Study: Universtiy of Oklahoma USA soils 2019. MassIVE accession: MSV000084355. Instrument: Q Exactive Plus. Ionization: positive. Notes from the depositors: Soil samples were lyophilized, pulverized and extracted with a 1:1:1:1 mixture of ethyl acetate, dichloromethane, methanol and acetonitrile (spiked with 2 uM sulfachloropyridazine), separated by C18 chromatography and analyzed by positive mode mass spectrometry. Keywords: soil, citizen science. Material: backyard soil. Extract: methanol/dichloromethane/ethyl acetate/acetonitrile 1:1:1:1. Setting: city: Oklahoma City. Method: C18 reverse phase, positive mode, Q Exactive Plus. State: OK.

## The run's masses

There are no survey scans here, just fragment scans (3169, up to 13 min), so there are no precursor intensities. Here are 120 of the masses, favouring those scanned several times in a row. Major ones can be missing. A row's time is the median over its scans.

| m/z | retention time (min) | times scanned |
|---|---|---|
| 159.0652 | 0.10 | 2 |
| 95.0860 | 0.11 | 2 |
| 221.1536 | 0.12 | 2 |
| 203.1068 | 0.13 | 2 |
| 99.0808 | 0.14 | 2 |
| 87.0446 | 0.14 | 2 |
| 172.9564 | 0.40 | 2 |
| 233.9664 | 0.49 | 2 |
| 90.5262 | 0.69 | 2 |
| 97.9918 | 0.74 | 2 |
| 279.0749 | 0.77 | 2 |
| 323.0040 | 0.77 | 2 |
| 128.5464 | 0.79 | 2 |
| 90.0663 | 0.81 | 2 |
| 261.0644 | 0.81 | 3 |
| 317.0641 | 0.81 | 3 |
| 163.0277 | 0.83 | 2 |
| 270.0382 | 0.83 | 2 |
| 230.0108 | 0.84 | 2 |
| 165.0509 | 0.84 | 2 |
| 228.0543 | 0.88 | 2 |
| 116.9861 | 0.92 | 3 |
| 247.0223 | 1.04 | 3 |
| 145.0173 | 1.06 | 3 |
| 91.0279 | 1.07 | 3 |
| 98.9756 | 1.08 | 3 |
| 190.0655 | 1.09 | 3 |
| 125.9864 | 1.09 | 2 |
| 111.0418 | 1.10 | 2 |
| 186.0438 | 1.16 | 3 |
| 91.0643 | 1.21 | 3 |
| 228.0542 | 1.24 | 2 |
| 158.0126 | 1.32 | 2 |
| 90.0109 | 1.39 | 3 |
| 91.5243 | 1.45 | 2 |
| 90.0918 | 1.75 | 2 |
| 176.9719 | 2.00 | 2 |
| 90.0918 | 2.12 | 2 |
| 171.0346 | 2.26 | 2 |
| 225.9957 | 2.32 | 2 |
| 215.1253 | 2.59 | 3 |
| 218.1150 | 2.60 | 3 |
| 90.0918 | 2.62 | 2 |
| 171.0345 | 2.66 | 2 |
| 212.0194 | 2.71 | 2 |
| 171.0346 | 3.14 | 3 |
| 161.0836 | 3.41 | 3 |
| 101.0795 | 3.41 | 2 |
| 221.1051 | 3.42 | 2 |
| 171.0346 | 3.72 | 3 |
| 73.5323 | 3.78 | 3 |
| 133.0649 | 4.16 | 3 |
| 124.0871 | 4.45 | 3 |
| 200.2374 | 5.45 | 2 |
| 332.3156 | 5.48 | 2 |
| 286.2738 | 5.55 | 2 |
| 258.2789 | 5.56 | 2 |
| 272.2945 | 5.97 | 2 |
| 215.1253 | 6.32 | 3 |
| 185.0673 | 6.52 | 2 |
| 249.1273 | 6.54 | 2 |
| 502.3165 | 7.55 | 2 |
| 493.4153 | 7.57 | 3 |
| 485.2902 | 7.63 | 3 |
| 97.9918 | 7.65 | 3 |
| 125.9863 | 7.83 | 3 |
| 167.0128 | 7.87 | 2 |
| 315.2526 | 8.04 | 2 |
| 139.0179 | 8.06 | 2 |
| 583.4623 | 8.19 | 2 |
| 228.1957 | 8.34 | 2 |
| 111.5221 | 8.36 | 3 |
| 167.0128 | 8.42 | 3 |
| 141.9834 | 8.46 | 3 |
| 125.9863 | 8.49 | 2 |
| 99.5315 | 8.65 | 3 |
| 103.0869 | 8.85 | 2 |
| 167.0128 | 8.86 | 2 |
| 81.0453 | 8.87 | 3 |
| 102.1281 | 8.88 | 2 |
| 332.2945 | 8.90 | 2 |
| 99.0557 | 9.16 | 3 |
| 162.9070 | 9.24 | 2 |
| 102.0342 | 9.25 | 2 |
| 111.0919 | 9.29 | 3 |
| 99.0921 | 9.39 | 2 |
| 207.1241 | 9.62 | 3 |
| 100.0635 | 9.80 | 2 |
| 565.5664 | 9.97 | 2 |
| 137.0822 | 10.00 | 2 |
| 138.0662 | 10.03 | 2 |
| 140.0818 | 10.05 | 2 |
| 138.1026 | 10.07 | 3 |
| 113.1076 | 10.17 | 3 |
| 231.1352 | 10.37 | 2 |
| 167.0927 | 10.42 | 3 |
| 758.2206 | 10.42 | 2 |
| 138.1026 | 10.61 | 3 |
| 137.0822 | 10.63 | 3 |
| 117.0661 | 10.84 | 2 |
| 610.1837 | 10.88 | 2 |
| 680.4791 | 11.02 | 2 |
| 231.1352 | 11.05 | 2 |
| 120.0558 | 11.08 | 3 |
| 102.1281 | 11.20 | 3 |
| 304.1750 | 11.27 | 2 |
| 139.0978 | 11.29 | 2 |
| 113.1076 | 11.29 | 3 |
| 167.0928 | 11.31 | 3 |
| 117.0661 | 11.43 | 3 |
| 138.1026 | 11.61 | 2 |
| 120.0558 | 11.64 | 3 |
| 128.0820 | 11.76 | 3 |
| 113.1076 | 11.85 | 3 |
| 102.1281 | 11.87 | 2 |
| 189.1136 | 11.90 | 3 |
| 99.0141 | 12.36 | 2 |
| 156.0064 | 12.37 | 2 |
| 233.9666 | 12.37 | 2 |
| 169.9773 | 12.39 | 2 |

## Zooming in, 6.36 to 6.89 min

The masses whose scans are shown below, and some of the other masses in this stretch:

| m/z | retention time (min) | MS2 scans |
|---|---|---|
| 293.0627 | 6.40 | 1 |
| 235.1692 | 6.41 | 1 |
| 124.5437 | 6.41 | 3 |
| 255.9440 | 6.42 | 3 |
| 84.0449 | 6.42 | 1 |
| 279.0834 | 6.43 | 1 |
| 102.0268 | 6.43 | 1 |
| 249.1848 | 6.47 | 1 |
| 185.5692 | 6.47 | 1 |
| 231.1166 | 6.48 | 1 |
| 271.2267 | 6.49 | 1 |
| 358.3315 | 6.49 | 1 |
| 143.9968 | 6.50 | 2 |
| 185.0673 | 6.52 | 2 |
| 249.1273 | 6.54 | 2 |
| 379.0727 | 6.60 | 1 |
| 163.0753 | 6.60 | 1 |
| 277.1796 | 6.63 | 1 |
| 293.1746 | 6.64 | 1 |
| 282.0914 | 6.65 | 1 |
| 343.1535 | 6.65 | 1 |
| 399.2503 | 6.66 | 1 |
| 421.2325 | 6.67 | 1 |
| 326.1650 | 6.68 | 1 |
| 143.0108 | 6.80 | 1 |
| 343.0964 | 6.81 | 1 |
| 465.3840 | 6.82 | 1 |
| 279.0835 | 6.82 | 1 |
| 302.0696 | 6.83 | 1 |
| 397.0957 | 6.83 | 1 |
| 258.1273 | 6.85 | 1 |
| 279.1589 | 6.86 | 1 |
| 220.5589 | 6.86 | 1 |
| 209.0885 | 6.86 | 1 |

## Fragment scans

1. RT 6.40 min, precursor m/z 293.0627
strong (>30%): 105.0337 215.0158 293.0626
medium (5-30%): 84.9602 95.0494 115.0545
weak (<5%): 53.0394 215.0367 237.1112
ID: Ion C18H13O2S+, likely [M+H]+ of C18H12O2S; structure open. Confidence 0.97.
Possible structures for C18H12O2S [M+H]+ (probability):
  (5-benzoylthiophen-2-yl)-phenylmethanone, O=C(c1ccccc1)c1ccc(C(=O)c2ccccc2)s1, p=27%
  (4-benzoylthiophen-2-yl)-phenylmethanone, O=C(c1ccccc1)c1csc(C(=O)c2ccccc2)c1, p=4%
  other, p=69%

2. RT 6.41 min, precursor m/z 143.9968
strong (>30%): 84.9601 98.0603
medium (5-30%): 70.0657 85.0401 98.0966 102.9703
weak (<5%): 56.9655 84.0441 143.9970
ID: Likely inorganic or metal-containing ion. A better scan would help confirm this. Confidence 0.78.

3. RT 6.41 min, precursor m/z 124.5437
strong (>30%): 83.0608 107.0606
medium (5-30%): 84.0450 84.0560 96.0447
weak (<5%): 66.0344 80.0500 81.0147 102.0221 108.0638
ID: Unassigned.

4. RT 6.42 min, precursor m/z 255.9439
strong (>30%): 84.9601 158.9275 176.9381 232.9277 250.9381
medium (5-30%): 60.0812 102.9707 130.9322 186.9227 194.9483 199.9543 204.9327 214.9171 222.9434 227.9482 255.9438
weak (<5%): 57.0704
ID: Likely inorganic or metal-containing ion. Confidence 0.80.

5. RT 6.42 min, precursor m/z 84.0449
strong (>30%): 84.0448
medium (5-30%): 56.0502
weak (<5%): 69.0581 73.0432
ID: Ion C4H6NO+, likely [M+H]+ of C4H5NO; structure open. Confidence 0.80.

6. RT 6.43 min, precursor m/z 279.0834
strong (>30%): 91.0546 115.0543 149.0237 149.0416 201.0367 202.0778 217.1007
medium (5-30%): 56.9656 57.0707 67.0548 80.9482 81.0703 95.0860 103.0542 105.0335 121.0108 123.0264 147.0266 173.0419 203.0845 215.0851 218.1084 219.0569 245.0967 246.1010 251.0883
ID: Ion C18H15OS+, likely [M+H]+ of C18H14OS; structure open. Confidence 0.83.

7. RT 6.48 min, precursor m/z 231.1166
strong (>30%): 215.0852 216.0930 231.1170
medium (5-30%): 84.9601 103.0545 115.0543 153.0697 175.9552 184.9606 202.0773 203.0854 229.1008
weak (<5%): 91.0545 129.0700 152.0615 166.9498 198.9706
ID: Composition C18H15+; not identified further. Confidence 1.00.

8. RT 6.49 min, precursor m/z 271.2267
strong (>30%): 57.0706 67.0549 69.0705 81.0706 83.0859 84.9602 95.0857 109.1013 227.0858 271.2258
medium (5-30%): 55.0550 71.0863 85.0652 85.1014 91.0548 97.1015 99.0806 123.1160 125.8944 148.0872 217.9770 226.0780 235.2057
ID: Composition C16H31O3+; not identified further. Confidence 0.98.

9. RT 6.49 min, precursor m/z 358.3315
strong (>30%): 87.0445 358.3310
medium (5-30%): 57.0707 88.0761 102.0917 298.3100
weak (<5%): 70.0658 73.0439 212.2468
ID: Tentative composition C21H44NO3+. Confidence 0.52.
Possible structures for C21H43NO3 [M+H]+ (probability):
  CCCCCCCCCCCCCCCN(CCO)CCOC(C)=O (in silico), p=10%
  other, p=90%

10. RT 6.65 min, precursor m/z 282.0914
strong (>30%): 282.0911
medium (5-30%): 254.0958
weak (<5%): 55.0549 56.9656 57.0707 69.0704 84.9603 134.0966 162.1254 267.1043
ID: Formula candidates: C20H12NO+ 0.36; C12H16N3O3S+ 0.09. Precursor loses CO to 254.0958. By mass alone: 134.0966 C9H12N+, 69.0704 C5H9+.

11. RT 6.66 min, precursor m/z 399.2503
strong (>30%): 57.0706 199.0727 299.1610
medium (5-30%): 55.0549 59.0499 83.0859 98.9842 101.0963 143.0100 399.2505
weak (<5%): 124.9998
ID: Best structure, with high confidence: Tri(butoxyethyl)phosphate, CCCCOCCOP(=O)(OCCOCCCC)OCCOCCCC (C18H39O7P, [M+H]+). Confidence 0.97. Class: Organic phosphoric acids and derivatives.
Possible structures for C18H39O7P [M+H]+ (probability):
  Tri(butoxyethyl)phosphate, CCCCOCCOP(=O)(OCCOCCCC)OCCOCCCC, p=97%
  other, p=3%

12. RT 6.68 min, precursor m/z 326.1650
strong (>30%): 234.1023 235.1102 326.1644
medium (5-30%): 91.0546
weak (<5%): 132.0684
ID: Tentative composition C22H20N3+. Confidence 0.78.

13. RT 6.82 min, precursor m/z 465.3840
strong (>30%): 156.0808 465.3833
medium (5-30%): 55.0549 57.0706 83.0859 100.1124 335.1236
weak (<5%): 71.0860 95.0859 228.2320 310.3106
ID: Ion C31H49N2O+, likely [M]+ of C31H49N2O; structure open. Confidence 0.96. Class: Pyridines and derivatives.

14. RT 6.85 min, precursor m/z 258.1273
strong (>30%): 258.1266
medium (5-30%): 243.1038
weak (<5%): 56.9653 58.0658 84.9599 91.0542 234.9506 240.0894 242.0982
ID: Tentative composition C19H16N+. Confidence 0.70.
Possible structures for C19H15N [M+H]+ (probability):
  7,9-dimethylbenzo[c]acridine, Cc1ccc2nc3c(ccc4ccccc43)c(C)c2c1, p=20%
  9-(4-methylphenyl)carbazole, Cc1ccc(-n2c3ccccc3c3ccccc32)cc1, p=3%
  other, p=77%

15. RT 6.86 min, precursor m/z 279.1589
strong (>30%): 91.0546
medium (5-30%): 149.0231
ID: Ion C16H23O4+, likely [M+H]+ of C16H22O4; structure open. Confidence 1.00.

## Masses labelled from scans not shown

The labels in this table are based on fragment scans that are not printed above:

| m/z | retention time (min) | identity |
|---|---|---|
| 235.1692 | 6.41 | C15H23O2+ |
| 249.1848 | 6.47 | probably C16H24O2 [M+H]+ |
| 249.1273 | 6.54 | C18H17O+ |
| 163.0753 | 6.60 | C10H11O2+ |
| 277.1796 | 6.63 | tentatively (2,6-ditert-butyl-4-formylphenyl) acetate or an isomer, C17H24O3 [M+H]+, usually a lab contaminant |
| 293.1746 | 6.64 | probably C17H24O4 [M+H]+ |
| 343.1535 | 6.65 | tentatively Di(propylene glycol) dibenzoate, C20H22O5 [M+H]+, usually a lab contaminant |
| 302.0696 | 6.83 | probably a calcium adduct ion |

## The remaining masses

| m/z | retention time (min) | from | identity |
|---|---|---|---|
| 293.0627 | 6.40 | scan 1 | probably C18H12O2S [M+H]+ |
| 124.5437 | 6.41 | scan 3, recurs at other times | unlabelled (perhaps background, or a peak's tail) |
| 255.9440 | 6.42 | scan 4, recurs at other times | probably an inorganic or metal-containing ion (perhaps background, or a peak's tail) |
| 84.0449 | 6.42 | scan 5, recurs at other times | probably C4H5NO [M+H]+ (perhaps background, or a peak's tail) |
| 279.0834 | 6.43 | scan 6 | probably C18H14OS [M+H]+ |
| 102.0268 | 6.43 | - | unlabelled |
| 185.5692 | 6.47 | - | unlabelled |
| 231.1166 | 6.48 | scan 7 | C18H15+ |
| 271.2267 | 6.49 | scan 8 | C16H31O3+ |
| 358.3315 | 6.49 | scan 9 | tentatively C21H44NO3+ |
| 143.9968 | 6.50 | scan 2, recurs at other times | probably an inorganic or metal-containing ion (perhaps background, or a peak's tail) |
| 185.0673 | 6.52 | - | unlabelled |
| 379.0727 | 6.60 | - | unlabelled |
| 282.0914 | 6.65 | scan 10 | unlabelled |
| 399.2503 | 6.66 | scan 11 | Tri(butoxyethyl)phosphate, C18H39O7P [M+H]+, usually a lab contaminant |
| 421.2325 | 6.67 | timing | probably [M+Na]+ of the molecule that gives 399.2503 (Tri(butoxyethyl)phosphate), usually a lab contaminant |
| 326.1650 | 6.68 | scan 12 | tentatively C22H20N3+ |
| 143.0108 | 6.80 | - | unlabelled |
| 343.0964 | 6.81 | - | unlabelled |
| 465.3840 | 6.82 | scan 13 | probably C31H49N2O [M]+ |
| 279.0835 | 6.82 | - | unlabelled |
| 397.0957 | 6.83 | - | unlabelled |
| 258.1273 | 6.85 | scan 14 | tentatively C19H16N+ |
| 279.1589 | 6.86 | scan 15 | probably C16H22O4 [M+H]+ |
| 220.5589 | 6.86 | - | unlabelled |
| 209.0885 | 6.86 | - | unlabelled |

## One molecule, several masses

- At 6.66 min, 2 masses probably come from one molecule, Tri(butoxyethyl)phosphate (C18H39O7P), usually a lab contaminant: 399.2503 [M+H]+ and 421.2325 [M+Na]+.